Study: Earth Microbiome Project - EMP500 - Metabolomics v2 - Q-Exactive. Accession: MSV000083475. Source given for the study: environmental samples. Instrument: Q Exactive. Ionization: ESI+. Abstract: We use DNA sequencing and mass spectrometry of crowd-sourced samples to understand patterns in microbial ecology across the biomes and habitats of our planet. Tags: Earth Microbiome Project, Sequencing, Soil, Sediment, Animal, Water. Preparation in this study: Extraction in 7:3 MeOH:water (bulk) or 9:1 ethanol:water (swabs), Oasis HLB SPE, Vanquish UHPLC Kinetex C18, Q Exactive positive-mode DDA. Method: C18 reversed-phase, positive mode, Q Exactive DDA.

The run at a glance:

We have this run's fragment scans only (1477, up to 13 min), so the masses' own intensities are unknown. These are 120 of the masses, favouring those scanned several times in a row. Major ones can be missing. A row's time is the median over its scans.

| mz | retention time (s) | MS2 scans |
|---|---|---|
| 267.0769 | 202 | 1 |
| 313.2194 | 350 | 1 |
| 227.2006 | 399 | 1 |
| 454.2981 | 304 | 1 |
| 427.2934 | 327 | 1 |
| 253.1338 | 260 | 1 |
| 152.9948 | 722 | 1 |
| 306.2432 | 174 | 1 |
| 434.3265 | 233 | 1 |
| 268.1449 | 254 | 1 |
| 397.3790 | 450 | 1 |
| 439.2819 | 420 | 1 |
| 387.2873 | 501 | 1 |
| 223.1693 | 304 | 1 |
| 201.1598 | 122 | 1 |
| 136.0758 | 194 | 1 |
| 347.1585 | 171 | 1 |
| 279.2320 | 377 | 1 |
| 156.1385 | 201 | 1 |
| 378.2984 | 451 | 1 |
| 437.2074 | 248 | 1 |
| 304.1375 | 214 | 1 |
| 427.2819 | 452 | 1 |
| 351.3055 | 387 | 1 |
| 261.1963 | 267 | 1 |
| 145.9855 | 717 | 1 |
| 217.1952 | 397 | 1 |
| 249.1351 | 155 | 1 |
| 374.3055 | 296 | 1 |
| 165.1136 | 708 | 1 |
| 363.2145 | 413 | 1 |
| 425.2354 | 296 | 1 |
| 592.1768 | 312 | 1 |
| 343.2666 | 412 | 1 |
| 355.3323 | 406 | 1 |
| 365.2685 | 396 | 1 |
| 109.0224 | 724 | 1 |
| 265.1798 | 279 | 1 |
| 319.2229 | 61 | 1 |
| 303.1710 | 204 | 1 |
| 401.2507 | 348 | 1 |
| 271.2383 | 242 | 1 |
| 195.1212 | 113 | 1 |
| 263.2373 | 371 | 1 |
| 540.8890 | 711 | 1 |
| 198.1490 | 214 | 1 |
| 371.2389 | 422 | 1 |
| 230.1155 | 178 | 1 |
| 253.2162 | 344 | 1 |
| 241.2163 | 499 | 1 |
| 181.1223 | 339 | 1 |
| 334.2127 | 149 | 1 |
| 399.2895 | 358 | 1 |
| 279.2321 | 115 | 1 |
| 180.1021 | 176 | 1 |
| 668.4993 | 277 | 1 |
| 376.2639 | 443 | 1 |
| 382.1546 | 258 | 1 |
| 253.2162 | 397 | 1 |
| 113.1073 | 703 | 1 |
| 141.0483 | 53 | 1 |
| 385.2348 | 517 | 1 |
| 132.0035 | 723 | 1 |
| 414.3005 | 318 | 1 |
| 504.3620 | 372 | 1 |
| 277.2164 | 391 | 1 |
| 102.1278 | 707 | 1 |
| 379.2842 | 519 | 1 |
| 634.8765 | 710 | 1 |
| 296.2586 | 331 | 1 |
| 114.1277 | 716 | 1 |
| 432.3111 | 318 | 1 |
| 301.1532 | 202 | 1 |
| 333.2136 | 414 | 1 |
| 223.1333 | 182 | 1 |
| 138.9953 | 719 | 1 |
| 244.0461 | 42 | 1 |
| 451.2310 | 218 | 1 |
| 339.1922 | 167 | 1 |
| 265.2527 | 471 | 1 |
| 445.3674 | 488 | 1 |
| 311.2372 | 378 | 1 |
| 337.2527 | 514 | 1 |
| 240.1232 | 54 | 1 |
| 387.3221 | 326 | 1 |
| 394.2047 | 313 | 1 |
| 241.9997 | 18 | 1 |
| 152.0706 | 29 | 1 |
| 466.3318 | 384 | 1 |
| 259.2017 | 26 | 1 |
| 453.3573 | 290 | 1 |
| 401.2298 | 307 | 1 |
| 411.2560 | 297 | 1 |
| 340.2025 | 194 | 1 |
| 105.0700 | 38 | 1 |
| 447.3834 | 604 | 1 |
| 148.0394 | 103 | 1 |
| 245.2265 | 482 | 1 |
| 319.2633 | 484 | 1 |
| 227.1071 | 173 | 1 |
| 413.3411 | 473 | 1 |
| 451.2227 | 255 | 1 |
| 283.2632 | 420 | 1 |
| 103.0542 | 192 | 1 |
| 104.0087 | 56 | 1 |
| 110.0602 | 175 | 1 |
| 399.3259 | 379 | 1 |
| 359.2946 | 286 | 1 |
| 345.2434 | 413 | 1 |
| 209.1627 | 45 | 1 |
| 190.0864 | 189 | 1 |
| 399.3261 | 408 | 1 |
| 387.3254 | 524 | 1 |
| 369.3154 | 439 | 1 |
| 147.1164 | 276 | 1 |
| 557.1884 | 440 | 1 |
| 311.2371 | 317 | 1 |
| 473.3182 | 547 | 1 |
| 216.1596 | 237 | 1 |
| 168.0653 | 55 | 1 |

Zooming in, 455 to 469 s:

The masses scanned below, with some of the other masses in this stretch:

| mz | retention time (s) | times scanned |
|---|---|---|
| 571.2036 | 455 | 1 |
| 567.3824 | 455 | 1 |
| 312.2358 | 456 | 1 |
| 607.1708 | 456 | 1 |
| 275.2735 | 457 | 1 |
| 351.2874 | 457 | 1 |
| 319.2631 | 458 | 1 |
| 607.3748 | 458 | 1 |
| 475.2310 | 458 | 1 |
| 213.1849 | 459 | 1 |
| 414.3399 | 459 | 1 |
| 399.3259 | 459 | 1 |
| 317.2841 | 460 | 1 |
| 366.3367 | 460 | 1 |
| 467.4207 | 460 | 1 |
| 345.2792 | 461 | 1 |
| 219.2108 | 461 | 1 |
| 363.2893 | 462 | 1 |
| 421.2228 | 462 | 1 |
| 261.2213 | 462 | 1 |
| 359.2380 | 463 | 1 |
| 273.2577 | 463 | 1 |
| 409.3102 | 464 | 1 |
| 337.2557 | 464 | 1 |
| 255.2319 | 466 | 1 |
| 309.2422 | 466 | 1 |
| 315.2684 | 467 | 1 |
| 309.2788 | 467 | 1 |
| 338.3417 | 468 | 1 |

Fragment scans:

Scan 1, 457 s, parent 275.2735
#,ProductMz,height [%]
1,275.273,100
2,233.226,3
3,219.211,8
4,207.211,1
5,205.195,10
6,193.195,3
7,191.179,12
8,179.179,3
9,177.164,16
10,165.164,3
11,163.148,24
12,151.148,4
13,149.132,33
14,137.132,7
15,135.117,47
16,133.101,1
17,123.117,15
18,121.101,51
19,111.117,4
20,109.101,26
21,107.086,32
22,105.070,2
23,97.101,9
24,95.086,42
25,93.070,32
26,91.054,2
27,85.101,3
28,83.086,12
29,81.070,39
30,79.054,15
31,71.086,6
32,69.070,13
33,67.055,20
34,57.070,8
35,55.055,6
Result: The ion is C20H35+.
Assigned peaks: 55.055 C4H7+; 57.070 C4H9+; 67.055 C5H7+; 69.070 C5H9+; 71.086 C5H11+; 79.054 C6H7+; 81.070 C6H9+; 83.086 C6H11+; 85.101 C6H13+; 93.070 C7H9+; 95.086 C7H11+; 97.101 C7H13+; 107.086 C8H11+; 109.101 C8H13+; 111.117 C8H15+; 123.117 C9H15+; 137.132 C10H17+; 149.132 C11H17+; 151.148 C11H19+; 163.148 C12H19+; 165.164 C12H21+; 177.164 C13H21+ (C7H14 lost); 179.179 C13H23+ (C7H12 lost); 191.179 C14H23+ (C6H12 lost); 193.195 C14H25+ (C6H10 lost); 205.195 C15H25+ (C5H10 lost); 219.211 C16H27+ (C4H8 lost); 233.226 C17H29+ (C3H6 lost); 275.273 C20H35+ (precursor)

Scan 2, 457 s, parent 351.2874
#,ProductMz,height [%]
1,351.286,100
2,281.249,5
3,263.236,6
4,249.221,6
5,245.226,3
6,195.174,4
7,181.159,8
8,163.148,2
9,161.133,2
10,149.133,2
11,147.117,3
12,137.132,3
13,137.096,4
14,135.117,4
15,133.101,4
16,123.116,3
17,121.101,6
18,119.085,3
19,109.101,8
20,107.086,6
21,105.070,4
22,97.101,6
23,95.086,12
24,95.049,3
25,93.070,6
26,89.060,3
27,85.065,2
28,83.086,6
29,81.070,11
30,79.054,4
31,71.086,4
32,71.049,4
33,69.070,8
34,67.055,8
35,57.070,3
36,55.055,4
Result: Fragments with one fitting formula: 163.148 C12H19+, 149.133 C11H17+, 137.132 C10H17+, 119.085 C9H11+, 109.101 C8H13+, 107.086 C8H11+, 105.070 C8H9+, 97.101 C7H13+, 95.086 C7H11+, 95.049 C6H7O+, 93.070 C7H9+, 89.060 C4H9O2+, 85.065 C5H9O+, 83.086 C6H11+, 81.070 C6H9+, 79.054 C6H7+, 71.086 C5H11+, 71.049 C4H7O+, 69.070 C5H9+, 67.055 C5H7+, 57.070 C4H9+, 55.055 C4H7+. Ranked ion formulas (unconfirmed): C20H40NaO3+ 0.10. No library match.

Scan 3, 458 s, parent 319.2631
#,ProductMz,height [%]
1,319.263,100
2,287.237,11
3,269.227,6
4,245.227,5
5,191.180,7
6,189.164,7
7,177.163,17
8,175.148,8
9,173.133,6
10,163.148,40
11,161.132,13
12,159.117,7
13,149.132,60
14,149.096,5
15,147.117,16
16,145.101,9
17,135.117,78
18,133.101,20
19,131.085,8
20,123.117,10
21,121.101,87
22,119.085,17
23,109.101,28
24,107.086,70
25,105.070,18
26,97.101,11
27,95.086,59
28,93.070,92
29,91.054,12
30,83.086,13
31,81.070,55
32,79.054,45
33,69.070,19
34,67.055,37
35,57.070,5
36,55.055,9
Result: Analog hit: FA 18:3;O | [M+H-H2O]+ | delta +42.0470 | +C3H6. That gives C21H35O2+. Suggests C3H6 more (longer chain).
Assigned peaks: 55.055 C4H7+; 57.070 C4H9+; 67.055 C5H7+; 69.070 C5H9+; 79.054 C6H7+; 81.070 C6H9+; 83.086 C6H11+; 91.054 C7H7+; 93.070 C7H9+; 95.086 C7H11+; 97.101 C7H13+; 105.070 C8H9+; 107.086 C8H11+; 109.101 C8H13+; 119.085 C9H11+; 123.117 C9H15+; 131.085 C10H11+; 145.101 C11H13+; 149.096 C10H13O+; 149.132 C11H17+; 159.117 C12H15+; 161.132 C12H17+; 163.148 C12H19+; 173.133 C13H17+; 175.148 C13H19+; 177.163 C13H21+; 189.164 C14H21+; 191.180 C14H23+; 319.263 C21H35O2+ (precursor)

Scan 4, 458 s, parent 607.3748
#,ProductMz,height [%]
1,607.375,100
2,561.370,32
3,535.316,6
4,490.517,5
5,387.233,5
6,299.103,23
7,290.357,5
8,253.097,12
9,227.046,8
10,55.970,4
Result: Ion formula probably C36H51N2O6+.
Ranked candidates for C36H50N2O6 [M+H]+: 22% COC1CC(OC(N)=O)C2C=CC3C=C(C)C=CC(C)C(C(C)=CC(C)NC(C)=O)OC(=O)C=CC=C(C)C=CC3(C)C2C1; 78% something else
Assigned peaks: 227.046 C12H7N2O3+; 253.097 C15H13N2O2+; 299.103 C16H15N2O4+; 387.233 C27H31O2+; 535.316 C32H43N2O5+ (C4H8O lost); 561.370 C35H49N2O4+ (CH2O2 lost); 607.375 C36H51N2O6+ (precursor)

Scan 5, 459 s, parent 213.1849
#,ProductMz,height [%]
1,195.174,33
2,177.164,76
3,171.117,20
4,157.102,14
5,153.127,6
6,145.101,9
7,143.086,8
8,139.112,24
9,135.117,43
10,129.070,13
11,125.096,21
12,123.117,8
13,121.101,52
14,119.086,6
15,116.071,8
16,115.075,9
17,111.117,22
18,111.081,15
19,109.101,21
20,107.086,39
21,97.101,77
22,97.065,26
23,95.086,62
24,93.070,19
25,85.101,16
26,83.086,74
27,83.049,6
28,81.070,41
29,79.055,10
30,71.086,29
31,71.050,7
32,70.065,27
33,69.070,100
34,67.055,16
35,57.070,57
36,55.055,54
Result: Precursor loses H2O to 195.174, 2 H2O to 177.164. Fragments with one fitting formula: 153.127 C10H17O+, 139.112 C9H15O+, 125.096 C8H13O+, 123.117 C9H15+, 115.075 C6H11O2+, 111.117 C8H15+, 111.081 C7H11O+, 109.101 C8H13+, 97.101 C7H13+, 97.065 C6H9O+, 95.086 C7H11+, 85.101 C6H13+, 83.086 C6H11+, 83.049 C5H7O+, 81.070 C6H9+, 71.086 C5H11+, 71.050 C4H7O+, 69.070 C5H9+, 67.055 C5H7+, 57.070 C4H9+. Formula: undetermined. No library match.

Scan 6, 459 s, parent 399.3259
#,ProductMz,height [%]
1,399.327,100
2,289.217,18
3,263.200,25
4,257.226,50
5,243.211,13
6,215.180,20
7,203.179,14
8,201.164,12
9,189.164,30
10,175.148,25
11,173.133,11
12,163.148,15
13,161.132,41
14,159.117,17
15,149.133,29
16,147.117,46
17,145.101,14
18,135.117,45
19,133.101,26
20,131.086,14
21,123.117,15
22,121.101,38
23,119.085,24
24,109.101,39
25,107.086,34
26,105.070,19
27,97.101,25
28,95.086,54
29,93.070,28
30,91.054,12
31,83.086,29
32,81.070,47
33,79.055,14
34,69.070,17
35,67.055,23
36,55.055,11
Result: C27H43O2+; most likely C27H46O4 as [M+H-2H2O]+. No structure assigned. Class: Steroids and steroid derivatives.
Ranked candidates: 21% 3beta,7beta-Dihydroxy-5beta-cholestan-26-oic acid, CC(CCCC(C)C1CCC2C3C(O)CC4CC(O)CCC4(C)C3CCC12C)C(=O)O as [M+H-2H2O]+; 20% 3-hydroxy-5-cholestenoic acid, CC(CCCC(C)C1CCC2C3CC=C4CC(O)CCC4(C)C3CCC12C)C(=O)O as [M+H-H2O]+; 59% something else
Assigned peaks: 55.055 C4H7+; 67.055 C5H7+; 69.070 C5H9+; 79.055 C6H7+; 81.070 C6H9+; 83.086 C6H11+; 91.054 C7H7+; 93.070 C7H9+; 95.086 C7H11+; 97.101 C7H13+; 105.070 C8H9+; 107.086 C8H11+; 109.101 C8H13+; 119.085 C9H11+; 123.117 C9H15+; 131.086 C10H11+; 145.101 C11H13+; 149.133 C11H17+; 159.117 C12H15+; 161.132 C12H17+; 163.148 C12H19+; 173.133 C13H17+; 175.148 C13H19+; 189.164 C14H21+; 201.164 C15H21+; 203.179 C15H23+; 215.180 C16H23+; 243.211 C18H27+; 257.226 C19H29+; 263.200 C17H27O2+; 289.217 C19H29O2+; 399.327 C27H43O2+ (precursor)

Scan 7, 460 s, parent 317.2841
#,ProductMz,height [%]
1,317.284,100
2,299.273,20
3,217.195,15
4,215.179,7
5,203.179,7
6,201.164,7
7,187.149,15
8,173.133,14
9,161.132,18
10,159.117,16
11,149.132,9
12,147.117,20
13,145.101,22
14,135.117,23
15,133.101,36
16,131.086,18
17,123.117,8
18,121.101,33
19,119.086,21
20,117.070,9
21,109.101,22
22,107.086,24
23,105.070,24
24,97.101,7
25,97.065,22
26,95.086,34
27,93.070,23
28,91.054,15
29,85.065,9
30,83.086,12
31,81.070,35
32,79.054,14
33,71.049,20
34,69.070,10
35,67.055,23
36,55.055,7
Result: A weak lead: FA 22:3, C22H38O2, [M+H-H2O]+.
Assigned peaks: 55.055 C4H7+; 67.055 C5H7+; 69.070 C5H9+; 71.049 C4H7O+; 79.054 C6H7+; 81.070 C6H9+; 83.086 C6H11+; 85.065 C5H9O+; 91.054 C7H7+; 93.070 C7H9+; 95.086 C7H11+; 97.065 C6H9O+; 97.101 C7H13+; 105.070 C8H9+; 107.086 C8H11+; 109.101 C8H13+; 117.070 C9H9+; 119.086 C9H11+; 123.117 C9H15+; 131.086 C10H11+; 145.101 C11H13+; 149.132 C11H17+; 159.117 C12H15+; 161.132 C12H17+; 173.133 C13H17+; 187.149 C14H19+; 201.164 C15H21+; 203.179 C15H23+; 215.179 C16H23+; 217.195 C16H25+; 299.273 C22H35+ (H2O lost); 317.284 C22H37O+ (precursor)

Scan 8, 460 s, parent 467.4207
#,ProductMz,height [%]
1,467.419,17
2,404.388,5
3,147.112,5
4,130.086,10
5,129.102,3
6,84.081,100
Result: C28H55N2O3+; most likely C28H54N2O3 as [M+H]+. No structure assigned. Class: Carboxylic acids and derivatives.
Assigned peaks: 84.081 C5H10N+; 130.086 C6H12NO2+; 404.388 C27H50NO+ (CH5NO2 lost); 467.419 C28H55N2O3+ (precursor)

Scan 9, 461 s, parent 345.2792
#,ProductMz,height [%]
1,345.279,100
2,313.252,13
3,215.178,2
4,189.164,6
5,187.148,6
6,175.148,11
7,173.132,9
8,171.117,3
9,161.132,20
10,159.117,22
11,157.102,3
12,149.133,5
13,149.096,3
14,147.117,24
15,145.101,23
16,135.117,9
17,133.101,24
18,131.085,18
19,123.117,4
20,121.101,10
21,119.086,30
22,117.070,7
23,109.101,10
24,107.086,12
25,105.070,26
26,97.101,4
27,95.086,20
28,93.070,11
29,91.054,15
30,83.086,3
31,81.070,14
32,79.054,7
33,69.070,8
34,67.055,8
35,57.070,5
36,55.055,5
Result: The ion is C23H37O2+.
Assigned peaks: 55.055 C4H7+; 57.070 C4H9+; 67.055 C5H7+; 69.070 C5H9+; 79.054 C6H7+; 81.070 C6H9+; 83.086 C6H11+; 91.054 C7H7+; 93.070 C7H9+; 95.086 C7H11+; 97.101 C7H13+; 105.070 C8H9+; 107.086 C8H11+; 109.101 C8H13+; 117.070 C9H9+; 119.086 C9H11+; 123.117 C9H15+; 131.085 C10H11+; 145.101 C11H13+; 149.096 C10H13O+; 149.133 C11H17+; 157.102 C12H13+; 159.117 C12H15+; 161.132 C12H17+; 171.117 C13H15+; 173.132 C13H17+; 175.148 C13H19+; 187.148 C14H19+; 189.164 C14H21+; 313.252 C22H33O+ (CH4O lost); 345.279 C23H37O2+ (precursor)

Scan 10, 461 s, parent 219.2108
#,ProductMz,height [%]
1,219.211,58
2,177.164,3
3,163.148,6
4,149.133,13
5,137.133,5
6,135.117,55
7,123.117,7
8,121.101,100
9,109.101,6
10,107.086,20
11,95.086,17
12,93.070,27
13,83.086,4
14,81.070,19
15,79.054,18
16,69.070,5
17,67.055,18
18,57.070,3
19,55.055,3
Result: The ion is C16H27+.
Assigned peaks: 67.055 C5H7+; 69.070 C5H9+; 79.054 C6H7+; 81.070 C6H9+; 93.070 C7H9+; 95.086 C7H11+; 107.086 C8H11+; 109.101 C8H13+; 123.117 C9H15+ (C7H12 lost); 137.133 C10H17+ (C6H10 lost); 149.133 C11H17+ (C5H10 lost); 163.148 C12H19+ (C4H8 lost); 219.211 C16H27+ (precursor)

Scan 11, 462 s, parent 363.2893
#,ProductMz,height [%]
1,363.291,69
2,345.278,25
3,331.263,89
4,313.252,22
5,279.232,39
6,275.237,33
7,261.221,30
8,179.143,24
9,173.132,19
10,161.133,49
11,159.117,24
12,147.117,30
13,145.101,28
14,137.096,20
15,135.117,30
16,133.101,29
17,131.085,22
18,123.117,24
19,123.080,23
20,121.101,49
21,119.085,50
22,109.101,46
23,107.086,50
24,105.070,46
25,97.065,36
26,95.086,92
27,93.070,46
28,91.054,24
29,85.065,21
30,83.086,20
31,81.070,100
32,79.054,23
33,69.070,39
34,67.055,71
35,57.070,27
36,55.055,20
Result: The ion is C23H39O3+.
Assigned peaks: 55.055 C4H7+; 57.070 C4H9+; 67.055 C5H7+; 69.070 C5H9+; 79.054 C6H7+; 81.070 C6H9+; 83.086 C6H11+; 85.065 C5H9O+; 91.054 C7H7+; 93.070 C7H9+; 95.086 C7H11+; 97.065 C6H9O+; 105.070 C8H9+; 107.086 C8H11+; 109.101 C8H13+; 119.085 C9H11+; 123.080 C8H11O+; 123.117 C9H15+; 131.085 C10H11+; 137.096 C9H13O+; 145.101 C11H13+; 159.117 C12H15+; 161.133 C12H17+; 173.132 C13H17+; 179.143 C12H19O+; 261.221 C18H29O+; 275.237 C19H31O+ (C4H8O2 lost); 279.232 C18H31O2+ (C5H8O lost); 313.252 C22H33O+; 331.263 C22H35O2+ (CH4O lost); 345.278 C23H37O2+ (H2O lost); 363.291 C23H39O3+ (precursor)

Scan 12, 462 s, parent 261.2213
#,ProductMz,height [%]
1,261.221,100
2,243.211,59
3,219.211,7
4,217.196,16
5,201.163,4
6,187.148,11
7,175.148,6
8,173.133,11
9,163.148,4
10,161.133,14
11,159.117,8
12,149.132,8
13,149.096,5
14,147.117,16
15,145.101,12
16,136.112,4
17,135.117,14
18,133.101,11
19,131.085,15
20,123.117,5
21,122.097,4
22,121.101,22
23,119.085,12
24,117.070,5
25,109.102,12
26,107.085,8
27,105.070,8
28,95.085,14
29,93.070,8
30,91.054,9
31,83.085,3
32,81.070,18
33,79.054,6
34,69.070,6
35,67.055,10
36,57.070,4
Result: The ion is C18H29O+. Class: Fatty Acyls.
Assigned peaks: 57.070 C4H9+; 67.055 C5H7+; 69.070 C5H9+; 79.054 C6H7+; 81.070 C6H9+; 83.085 C6H11+; 91.054 C7H7+; 93.070 C7H9+; 95.085 C7H11+; 105.070 C8H9+; 107.085 C8H11+; 109.102 C8H13+; 117.070 C9H9+; 119.085 C9H11+; 123.117 C9H15+; 131.085 C10H11+; 145.101 C11H13+; 149.096 C10H13O+; 149.132 C11H17+; 159.117 C12H15+; 161.133 C12H17+; 163.148 C12H19+ (C6H10O lost); 173.133 C13H17+ (C5H12O lost); 175.148 C13H19+ (C5H10O lost); 187.148 C14H19+ (C4H10O lost); 201.163 C15H21+ (C3H8O lost); 217.196 C16H25+ (C2H4O lost); 219.211 C16H27+ (C2H2O lost); 243.211 C18H27+ (H2O lost); 261.221 C18H29O+ (precursor)

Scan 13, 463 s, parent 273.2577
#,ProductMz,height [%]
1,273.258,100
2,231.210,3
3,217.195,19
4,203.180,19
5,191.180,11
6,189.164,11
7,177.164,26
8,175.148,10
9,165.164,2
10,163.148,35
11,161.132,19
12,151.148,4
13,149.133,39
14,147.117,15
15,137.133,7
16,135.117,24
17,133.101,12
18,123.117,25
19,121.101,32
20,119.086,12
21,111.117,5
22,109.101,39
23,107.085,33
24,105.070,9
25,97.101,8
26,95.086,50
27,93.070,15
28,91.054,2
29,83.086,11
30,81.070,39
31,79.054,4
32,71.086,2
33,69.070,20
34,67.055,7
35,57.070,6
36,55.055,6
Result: The ion is C20H33+.
Assigned peaks: 55.055 C4H7+; 57.070 C4H9+; 67.055 C5H7+; 69.070 C5H9+; 71.086 C5H11+; 79.054 C6H7+; 81.070 C6H9+; 83.086 C6H11+; 91.054 C7H7+; 93.070 C7H9+; 95.086 C7H11+; 97.101 C7H13+; 105.070 C8H9+; 107.085 C8H11+; 109.101 C8H13+; 111.117 C8H15+; 119.086 C9H11+; 123.117 C9H15+; 137.133 C10H17+; 149.133 C11H17+; 151.148 C11H19+; 161.132 C12H17+; 163.148 C12H19+; 165.164 C12H21+; 175.148 C13H19+ (C7H14 lost); 177.164 C13H21+ (C7H12 lost); 189.164 C14H21+ (C6H12 lost); 191.180 C14H23+ (C6H10 lost); 203.180 C15H23+ (C5H10 lost); 217.195 C16H25+ (C4H8 lost); 231.210 C17H27+ (C3H6 lost); 273.258 C20H33+ (precursor)

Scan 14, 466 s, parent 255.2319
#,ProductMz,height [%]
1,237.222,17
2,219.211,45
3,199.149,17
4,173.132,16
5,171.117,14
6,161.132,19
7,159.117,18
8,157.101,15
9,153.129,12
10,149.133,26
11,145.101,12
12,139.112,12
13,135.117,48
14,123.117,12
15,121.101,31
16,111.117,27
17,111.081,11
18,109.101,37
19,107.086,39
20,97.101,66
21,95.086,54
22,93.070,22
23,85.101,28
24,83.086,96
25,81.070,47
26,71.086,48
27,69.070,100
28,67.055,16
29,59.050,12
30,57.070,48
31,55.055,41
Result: The ion is C16H31O2+. Class: Fatty Acyls.
Assigned peaks: 55.055 C4H7+; 57.070 C4H9+; 59.050 C3H7O+; 67.055 C5H7+; 69.070 C5H9+; 71.086 C5H11+; 81.070 C6H9+; 83.086 C6H11+; 85.101 C6H13+; 93.070 C7H9+; 95.086 C7H11+; 97.101 C7H13+; 107.086 C8H11+; 109.101 C8H13+; 111.081 C7H11O+; 111.117 C8H15+; 123.117 C9H15+; 139.112 C9H15O+; 219.211 C16H27+ (2 H2O lost); 237.222 C16H29O+ (H2O lost)

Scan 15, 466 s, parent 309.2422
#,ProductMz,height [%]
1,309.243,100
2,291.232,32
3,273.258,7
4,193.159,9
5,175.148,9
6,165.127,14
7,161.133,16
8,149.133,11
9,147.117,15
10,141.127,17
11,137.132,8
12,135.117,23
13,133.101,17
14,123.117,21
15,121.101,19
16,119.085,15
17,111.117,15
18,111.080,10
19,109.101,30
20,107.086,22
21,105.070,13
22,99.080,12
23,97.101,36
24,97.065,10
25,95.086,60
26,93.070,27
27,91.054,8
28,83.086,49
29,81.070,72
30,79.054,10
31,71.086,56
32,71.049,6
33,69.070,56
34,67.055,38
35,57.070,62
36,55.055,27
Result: The ion is C19H33O3+.
Assigned peaks: 55.055 C4H7+; 57.070 C4H9+; 67.055 C5H7+; 69.070 C5H9+; 71.049 C4H7O+; 71.086 C5H11+; 79.054 C6H7+; 81.070 C6H9+; 83.086 C6H11+; 91.054 C7H7+; 93.070 C7H9+; 95.086 C7H11+; 97.065 C6H9O+; 97.101 C7H13+; 99.080 C6H11O+; 105.070 C8H9+; 107.086 C8H11+; 109.101 C8H13+; 111.080 C7H11O+; 111.117 C8H15+; 119.085 C9H11+; 123.117 C9H15+; 137.132 C10H17+; 141.127 C9H17O+; 149.133 C11H17+; 161.133 C12H17+; 165.127 C11H17O+; 175.148 C13H19+; 193.159 C13H21O+; 291.232 C19H31O2+ (H2O lost); 309.243 C19H33O3+ (precursor)

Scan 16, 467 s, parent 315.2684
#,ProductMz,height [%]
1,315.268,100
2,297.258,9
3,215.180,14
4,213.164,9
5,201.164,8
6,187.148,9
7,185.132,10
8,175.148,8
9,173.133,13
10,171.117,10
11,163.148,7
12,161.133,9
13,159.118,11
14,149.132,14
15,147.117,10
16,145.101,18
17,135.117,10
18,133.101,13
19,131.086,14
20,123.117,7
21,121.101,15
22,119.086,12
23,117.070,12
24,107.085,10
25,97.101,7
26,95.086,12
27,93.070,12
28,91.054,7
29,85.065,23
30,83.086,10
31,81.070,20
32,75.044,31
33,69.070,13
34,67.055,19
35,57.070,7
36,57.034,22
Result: The ion is C22H35O+.
Assigned peaks: 57.034 C3H5O+; 57.070 C4H9+; 67.055 C5H7+; 69.070 C5H9+; 81.070 C6H9+; 83.086 C6H11+; 85.065 C5H9O+; 91.054 C7H7+; 93.070 C7H9+; 95.086 C7H11+; 97.101 C7H13+; 107.085 C8H11+; 117.070 C9H9+; 119.086 C9H11+; 123.117 C9H15+; 131.086 C10H11+; 145.101 C11H13+; 149.132 C11H17+; 159.118 C12H15+; 161.133 C12H17+; 163.148 C12H19+; 171.117 C13H15+; 173.133 C13H17+; 175.148 C13H19+; 185.132 C14H17+; 187.148 C14H19+; 201.164 C15H21+; 213.164 C16H21+; 215.180 C16H23+; 297.258 C22H33+ (H2O lost); 315.268 C22H35O+ (precursor)

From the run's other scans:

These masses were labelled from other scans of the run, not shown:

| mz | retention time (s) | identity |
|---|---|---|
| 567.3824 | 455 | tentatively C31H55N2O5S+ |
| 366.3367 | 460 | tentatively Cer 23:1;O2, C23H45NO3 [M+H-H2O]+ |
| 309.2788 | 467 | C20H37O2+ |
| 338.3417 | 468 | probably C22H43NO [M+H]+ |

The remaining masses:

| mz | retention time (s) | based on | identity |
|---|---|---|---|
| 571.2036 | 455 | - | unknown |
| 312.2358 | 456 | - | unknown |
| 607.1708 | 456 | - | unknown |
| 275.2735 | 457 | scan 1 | C20H35+ |
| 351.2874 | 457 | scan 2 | unknown |
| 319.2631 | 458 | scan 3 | C21H35O2+ |
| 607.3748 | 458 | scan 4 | tentatively C36H51N2O6+ |
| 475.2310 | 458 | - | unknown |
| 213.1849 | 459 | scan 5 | unknown |
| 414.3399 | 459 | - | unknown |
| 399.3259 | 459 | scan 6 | probably C27H46O4 [M+H-2H2O]+ |
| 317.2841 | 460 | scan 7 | tentatively FA 22:3, C22H38O2 [M+H-H2O]+ |
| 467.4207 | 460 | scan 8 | probably C28H54N2O3 [M+H]+ |
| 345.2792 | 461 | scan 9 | C23H37O2+ |
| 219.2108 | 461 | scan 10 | C16H27+ |
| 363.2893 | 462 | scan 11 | C23H39O3+ |
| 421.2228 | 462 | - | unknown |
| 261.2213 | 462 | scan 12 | C18H29O+ |
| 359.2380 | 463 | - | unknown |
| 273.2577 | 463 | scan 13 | C20H33+ |
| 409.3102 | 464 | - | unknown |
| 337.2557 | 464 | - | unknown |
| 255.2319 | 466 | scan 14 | C16H31O2+ |
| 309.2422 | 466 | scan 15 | C19H33O3+ |
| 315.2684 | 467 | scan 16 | C22H35O+ |